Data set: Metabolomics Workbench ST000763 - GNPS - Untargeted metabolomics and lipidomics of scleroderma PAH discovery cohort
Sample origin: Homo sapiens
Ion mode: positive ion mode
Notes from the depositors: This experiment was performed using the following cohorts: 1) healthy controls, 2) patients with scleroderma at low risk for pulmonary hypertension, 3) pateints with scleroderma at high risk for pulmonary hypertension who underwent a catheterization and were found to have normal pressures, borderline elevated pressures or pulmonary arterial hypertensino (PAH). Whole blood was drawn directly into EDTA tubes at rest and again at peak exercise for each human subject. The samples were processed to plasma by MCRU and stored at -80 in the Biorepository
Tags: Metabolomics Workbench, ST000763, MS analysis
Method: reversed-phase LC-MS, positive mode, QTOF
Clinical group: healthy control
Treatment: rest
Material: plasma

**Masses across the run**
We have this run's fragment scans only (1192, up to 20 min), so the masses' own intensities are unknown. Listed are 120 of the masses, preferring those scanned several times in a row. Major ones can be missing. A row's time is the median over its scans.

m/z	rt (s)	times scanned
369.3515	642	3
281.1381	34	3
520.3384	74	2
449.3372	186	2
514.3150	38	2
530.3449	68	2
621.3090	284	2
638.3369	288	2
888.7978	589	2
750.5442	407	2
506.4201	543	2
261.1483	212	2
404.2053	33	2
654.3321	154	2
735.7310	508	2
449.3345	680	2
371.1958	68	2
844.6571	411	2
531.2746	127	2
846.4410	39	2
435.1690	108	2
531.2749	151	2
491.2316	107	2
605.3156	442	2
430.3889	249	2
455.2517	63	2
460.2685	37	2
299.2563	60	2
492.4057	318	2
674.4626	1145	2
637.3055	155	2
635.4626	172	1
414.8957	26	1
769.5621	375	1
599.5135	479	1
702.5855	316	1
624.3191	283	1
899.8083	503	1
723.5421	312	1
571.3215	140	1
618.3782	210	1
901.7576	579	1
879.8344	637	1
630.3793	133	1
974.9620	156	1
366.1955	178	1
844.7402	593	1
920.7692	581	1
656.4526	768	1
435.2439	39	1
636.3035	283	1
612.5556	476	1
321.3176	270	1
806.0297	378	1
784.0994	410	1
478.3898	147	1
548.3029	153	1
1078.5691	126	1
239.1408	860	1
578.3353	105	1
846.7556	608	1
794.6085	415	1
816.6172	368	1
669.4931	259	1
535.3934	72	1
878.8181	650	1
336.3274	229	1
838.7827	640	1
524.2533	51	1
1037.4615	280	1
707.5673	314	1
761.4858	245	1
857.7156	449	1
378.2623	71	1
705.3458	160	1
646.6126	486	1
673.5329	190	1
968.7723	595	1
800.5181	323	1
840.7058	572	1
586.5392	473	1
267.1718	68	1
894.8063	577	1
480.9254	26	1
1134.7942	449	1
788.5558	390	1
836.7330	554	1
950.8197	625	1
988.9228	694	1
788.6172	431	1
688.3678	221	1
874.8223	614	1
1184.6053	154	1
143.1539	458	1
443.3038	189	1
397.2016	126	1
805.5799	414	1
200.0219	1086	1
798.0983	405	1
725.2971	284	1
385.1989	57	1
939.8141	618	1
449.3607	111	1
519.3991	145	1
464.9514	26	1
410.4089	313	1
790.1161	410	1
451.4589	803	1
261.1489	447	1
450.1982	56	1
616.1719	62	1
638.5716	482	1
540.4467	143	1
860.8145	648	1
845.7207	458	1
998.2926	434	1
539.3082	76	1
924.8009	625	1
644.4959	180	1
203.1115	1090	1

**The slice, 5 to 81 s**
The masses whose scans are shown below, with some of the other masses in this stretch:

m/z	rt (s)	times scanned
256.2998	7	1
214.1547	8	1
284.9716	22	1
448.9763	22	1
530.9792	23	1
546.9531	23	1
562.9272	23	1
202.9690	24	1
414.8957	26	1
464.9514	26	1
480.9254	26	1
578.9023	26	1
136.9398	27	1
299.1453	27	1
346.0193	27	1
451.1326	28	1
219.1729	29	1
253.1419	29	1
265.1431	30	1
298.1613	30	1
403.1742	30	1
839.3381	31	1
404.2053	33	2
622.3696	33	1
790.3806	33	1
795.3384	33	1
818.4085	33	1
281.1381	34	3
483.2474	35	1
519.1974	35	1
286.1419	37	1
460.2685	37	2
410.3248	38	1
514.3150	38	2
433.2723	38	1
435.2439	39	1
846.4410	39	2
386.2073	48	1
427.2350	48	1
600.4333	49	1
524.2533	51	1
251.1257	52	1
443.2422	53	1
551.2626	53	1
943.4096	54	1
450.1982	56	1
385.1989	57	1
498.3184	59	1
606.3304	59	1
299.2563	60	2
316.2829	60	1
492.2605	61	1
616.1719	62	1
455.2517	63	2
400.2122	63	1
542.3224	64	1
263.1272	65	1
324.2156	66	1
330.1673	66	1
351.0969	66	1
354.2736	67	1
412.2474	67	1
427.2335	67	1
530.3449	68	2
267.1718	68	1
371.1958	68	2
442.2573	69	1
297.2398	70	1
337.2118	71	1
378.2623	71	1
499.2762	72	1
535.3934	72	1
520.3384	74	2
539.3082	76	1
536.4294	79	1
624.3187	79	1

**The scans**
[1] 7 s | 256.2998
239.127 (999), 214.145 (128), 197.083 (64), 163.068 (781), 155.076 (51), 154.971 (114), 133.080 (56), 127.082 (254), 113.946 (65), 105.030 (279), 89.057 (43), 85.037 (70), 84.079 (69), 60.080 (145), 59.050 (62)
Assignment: Ion formula probably C17H38N+.

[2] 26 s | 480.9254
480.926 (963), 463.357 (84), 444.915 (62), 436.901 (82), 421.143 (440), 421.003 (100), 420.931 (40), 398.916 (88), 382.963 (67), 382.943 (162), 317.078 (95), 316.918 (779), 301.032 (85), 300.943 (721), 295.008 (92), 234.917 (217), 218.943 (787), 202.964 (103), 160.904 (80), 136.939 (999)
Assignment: Likely inorganic or metal-containing ion.

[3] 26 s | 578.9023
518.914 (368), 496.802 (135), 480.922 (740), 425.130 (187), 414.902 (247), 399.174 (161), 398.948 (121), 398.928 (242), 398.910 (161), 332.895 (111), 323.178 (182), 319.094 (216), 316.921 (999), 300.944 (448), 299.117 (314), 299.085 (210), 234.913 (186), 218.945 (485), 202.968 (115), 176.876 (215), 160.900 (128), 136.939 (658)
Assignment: Likely inorganic or metal-containing ion.

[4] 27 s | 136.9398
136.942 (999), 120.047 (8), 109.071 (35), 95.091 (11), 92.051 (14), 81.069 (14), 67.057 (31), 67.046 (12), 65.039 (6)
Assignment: Not annotated.

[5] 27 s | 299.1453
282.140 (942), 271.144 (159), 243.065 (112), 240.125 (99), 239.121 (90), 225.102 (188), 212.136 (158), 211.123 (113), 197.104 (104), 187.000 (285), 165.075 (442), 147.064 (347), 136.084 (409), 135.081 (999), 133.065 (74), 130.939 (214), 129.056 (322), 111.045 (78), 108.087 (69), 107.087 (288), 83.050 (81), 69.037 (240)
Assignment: Low-mass fragments fit 111.045 C6H7O2+, 107.087 C8H11+.

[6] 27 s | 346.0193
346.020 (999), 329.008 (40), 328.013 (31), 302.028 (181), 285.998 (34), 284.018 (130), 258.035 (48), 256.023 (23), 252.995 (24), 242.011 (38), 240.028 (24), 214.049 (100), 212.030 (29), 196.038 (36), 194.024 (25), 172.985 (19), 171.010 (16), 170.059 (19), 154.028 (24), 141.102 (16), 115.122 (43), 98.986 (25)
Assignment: Likely metal adduct ion.

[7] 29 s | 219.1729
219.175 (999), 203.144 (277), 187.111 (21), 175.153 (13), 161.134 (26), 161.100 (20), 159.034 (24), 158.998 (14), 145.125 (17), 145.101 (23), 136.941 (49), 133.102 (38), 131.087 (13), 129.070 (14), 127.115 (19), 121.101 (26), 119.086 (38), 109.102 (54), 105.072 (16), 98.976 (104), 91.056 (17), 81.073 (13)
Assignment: The ion is C15H23O+.
Assigned peaks:
  m/z 109.102 C8H13+
  m/z 119.086 C9H11+
  m/z 121.101 C9H13+ loss of C6H10O
  m/z 131.087 C10H11+ loss of C5H12O
  m/z 133.102 C10H13+ loss of C5H10O
  m/z 145.101 C11H13+ loss of C4H10O
  m/z 161.134 C12H17+ loss of C3H6O
  m/z 203.144 C14H19O+ loss of CH4
  m/z 219.175 precursor

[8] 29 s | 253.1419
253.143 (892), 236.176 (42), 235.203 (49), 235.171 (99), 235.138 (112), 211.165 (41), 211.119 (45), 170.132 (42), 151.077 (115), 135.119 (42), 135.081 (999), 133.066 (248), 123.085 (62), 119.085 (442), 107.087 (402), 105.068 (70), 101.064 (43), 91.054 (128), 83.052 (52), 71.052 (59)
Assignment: Low-mass fragments fit 91.054 C7H7+.

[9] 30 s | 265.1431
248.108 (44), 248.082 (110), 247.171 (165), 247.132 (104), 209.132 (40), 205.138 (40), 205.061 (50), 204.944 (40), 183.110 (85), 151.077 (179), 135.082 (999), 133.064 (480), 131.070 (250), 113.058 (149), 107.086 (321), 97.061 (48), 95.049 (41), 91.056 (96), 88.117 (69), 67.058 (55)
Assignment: Formula candidates: C15H21O4+ 0.91. If C15H21O4+: peaks explained: 247.132 C15H19O3+, 151.077 C9H11O2+, 135.082 C9H11O+, 133.064 C9H9O+, 131.070 C6H11O3+, 107.086 C8H11+, 95.049 C6H7O+.

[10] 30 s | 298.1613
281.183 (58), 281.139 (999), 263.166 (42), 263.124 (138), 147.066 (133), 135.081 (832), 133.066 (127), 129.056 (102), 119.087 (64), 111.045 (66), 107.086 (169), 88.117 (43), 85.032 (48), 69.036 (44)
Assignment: Low-mass fragments fit 119.087 C9H11+, 111.045 C6H7O2+, 107.086 C8H11+.

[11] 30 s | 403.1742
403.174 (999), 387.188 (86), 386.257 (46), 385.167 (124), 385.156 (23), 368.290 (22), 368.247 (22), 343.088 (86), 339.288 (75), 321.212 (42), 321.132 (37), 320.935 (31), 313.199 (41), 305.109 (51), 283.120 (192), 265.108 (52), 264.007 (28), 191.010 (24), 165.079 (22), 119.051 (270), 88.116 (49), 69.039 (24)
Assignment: Ion formula probably C22H27O7+.

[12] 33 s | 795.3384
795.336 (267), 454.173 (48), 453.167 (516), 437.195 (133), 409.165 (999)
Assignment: The ion is C44H52NaO12+.
Assigned peaks:
  m/z 453.167 C27H26NaO5+
  m/z 795.336 precursor

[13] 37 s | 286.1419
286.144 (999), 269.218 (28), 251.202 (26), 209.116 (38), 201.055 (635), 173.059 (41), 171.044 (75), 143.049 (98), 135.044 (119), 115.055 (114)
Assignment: Level 2: Piperine | C17H19NO3 | [M+H]+ | O=C(C=CC=Cc1ccc2c(c1)OCO2)N1CCCCC1.
Assigned peaks:
  m/z 115.055 C9H7+
  m/z 135.044 C8H7O2+
  m/z 143.049 C10H7O+
  m/z 171.044 C11H7O2+
  m/z 173.059 C11H9O2+
  m/z 201.055 C12H9O3+ loss of C5H11N
  m/z 286.144 precursor

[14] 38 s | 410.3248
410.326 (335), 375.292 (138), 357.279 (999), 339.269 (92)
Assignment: ChenoDeoxyCholic acid, CC(CCC(=O)O)C1CCC2C3C(O)CC4CC(O)CCC4(C)C3CCC12C or a close isomer (C24H40O4, [M+NH4]+). Likely class: Steroids and steroid derivatives.
Assigned peaks:
  m/z 339.269 C24H35O+
  m/z 357.279 C24H37O2+ loss of 2 H2O + NH3
  m/z 375.292 C24H39O3+ loss of H2O + NH3
  m/z 410.326 precursor

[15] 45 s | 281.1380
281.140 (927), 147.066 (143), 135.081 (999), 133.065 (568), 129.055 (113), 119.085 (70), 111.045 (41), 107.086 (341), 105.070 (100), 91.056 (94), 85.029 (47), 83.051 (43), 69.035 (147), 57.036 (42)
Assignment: The ion is C15H21O5+.
Assigned peaks:
  m/z 85.029 C4H5O2+
  m/z 105.070 C8H9+
  m/z 107.086 C8H11+
  m/z 111.045 C6H7O2+
  m/z 119.085 C9H11+
  m/z 129.055 C6H9O3+
  m/z 133.065 C9H9O+
  m/z 135.081 C9H11O+
  m/z 147.066 C6H11O4+
  m/z 281.140 precursor

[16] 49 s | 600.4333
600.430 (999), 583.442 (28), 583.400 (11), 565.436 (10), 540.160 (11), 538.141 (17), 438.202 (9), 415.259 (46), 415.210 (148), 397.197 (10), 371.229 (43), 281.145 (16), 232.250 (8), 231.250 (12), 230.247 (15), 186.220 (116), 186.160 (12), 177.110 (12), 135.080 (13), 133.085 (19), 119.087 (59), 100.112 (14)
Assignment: Low-mass fragments fit 119.087 C9H11+, 100.112 C6H14N+.

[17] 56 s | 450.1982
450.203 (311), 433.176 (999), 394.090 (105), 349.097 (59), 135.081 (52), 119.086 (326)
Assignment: Low-mass fragments fit 135.081 C9H11O+, 119.086 C9H11+.

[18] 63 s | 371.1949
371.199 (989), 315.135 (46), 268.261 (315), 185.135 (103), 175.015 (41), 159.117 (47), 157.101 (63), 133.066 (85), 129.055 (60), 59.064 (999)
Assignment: Low-mass fragments fit 157.101 C12H13+, 129.055 C6H9O3+.

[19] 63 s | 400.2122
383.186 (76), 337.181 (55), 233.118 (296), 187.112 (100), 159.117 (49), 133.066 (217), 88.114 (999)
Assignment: Ion formula probably C23H30NO5+.

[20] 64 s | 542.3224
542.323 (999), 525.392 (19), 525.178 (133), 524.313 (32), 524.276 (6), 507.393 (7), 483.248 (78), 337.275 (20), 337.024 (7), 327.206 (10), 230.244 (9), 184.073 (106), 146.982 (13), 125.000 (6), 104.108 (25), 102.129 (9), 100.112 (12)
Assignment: Ion formula probably C28H49NO7P+.

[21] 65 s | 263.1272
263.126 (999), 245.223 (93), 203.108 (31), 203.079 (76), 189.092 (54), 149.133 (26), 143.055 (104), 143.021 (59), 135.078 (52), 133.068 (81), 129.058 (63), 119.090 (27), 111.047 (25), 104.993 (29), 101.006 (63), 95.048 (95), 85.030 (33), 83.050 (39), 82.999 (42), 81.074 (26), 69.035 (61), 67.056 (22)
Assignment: The ion is C15H19O4+. A better scan would help confirm this.

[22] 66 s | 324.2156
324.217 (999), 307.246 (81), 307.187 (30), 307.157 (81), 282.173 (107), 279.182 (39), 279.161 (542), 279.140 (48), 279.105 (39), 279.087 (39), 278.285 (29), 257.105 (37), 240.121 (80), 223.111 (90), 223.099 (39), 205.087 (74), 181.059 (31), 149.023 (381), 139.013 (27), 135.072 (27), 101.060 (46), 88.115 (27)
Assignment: The ion is C18H30NO4+. A better scan would help confirm this.
Assigned peaks:
  m/z 101.060 C5H9O2+
  m/z 149.023 C8H5O3+
  m/z 279.161 C16H23O4+ loss of C2H7N
  m/z 324.217 precursor

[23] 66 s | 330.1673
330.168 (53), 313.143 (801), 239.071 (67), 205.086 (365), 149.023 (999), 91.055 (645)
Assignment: Benzyl butyl phthalate, CCCCOC(=O)c1ccccc1C(=O)OCc1ccccc1 or a close isomer (C19H20O4, [M+NH4]+).
Assigned peaks:
  m/z 91.055 C7H7+
  m/z 149.023 C8H5O3+
  m/z 205.086 C12H13O3+
  m/z 313.143 C19H21O4+ loss of NH3
  m/z 330.168 precursor

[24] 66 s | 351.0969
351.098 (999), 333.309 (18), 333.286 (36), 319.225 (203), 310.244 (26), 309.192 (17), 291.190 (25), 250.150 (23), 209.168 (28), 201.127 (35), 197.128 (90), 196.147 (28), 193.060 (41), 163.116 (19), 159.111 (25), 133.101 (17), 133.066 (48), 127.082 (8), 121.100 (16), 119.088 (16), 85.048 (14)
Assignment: Elutes with scan 23, and the two masses fit one molecule, C19H20O4, as [M+NH4]+ there and [M+K]+ here. The ion is then C19H20KO4+.

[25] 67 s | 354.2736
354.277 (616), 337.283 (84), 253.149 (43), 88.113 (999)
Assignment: Formula candidates: C19H36N3O3+ 0.09. Low-mass fragments fit 88.113 C5H14N+.

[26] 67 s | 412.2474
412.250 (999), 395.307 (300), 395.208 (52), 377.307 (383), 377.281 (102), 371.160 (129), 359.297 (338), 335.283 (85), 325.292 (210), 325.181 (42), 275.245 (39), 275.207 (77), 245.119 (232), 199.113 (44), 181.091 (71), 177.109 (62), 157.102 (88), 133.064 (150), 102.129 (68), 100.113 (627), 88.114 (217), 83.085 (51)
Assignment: Low-mass fragments fit 157.102 C12H13+, 102.129 C6H16N+, 100.113 C6H14N+.

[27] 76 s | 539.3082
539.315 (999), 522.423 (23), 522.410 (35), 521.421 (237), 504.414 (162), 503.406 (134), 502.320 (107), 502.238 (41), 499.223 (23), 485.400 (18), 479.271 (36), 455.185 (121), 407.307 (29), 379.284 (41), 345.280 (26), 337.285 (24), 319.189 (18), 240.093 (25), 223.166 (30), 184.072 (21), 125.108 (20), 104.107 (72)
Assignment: Low-mass fragments fit 125.108 C7H13N2+, 104.107 C5H14NO+.

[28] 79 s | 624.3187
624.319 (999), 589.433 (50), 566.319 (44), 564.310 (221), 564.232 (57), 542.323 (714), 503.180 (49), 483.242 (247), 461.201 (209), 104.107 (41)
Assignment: Formula candidates: C32H50NO9S+ 0.11. Low-mass fragments fit 104.107 C5H14NO+.

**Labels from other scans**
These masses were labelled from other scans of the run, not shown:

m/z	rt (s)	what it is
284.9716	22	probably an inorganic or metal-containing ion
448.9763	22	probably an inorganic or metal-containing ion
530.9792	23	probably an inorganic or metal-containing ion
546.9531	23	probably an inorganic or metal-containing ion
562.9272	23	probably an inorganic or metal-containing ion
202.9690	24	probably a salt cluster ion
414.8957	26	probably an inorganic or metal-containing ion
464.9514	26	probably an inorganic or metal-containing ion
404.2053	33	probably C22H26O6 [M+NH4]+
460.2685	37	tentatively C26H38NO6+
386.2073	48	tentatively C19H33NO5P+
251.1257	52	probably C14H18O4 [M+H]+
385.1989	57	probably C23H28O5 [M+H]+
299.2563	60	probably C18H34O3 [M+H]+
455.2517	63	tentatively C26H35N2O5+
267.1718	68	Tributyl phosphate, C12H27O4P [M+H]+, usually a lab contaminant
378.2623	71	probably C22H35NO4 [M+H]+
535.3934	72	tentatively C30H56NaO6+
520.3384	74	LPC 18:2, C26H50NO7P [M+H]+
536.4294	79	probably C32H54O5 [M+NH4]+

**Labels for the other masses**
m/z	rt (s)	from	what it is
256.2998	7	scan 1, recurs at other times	tentatively C17H38N+ (perhaps background, or a peak's tail)
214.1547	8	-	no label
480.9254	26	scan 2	probably an inorganic or metal-containing ion
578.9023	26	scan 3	probably an inorganic or metal-containing ion
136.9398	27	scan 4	no label
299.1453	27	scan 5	no label
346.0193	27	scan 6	probably a metal adduct ion
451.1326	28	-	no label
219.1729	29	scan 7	C15H23O+
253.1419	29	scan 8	no label
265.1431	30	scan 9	no label
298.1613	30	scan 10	no label
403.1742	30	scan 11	tentatively C22H27O7+
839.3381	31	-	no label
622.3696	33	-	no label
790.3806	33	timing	probably [2M+NH4]+ of the molecule that gives 404.2053 (C22H26O6)
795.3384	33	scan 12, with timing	probably [2M+Na]+ of the molecule that gives 404.2053 (C22H26O6)
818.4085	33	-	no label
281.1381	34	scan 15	C15H21O5+
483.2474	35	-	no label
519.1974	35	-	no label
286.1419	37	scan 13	putatively Piperine, C17H19NO3 [M+H]+
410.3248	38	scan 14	ChenoDeoxyCholic acid or an isomer, C24H40O4 [M+NH4]+
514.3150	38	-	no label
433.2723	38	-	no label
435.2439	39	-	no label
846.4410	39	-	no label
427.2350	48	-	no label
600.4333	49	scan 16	no label
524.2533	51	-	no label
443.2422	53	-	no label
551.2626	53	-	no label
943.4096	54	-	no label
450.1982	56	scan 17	no label
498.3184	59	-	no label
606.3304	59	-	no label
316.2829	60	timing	probably [M+NH4]+ of the molecule that gives 299.2563 (C18H34O3)
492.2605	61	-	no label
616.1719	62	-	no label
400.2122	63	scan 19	tentatively C23H30NO5+
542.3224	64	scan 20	tentatively C28H49NO7P+
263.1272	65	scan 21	probably C15H19O4+
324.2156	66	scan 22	probably C18H30NO4+
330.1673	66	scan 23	Benzyl butyl phthalate or an isomer, C19H20O4 [M+NH4]+, usually a lab contaminant
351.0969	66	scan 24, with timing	probably [M+K]+ of the molecule that gives 330.1673 (Benzyl butyl phthalate or an isomer), usually a lab contaminant
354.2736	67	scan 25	no label
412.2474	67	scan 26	no label
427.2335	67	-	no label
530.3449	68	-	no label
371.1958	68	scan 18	no label
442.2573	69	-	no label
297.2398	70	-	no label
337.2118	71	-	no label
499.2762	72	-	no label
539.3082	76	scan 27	no label
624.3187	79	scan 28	no label

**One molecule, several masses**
- At 33 s, 3 masses probably come from one molecule, C22H26O6: 404.2053 [M+NH4]+, 795.3384 [2M+Na]+ and 790.3806 [2M+NH4]+.
- At 60 s, 2 masses probably come from one molecule, C18H34O3: 299.2563 [M+H]+ and 316.2829 [M+NH4]+.
- At 66 s, 2 masses probably come from one molecule, Benzyl butyl phthalate or an isomer (C19H20O4), usually a lab contaminant: 330.1673 [M+NH4]+ and 351.0969 [M+K]+.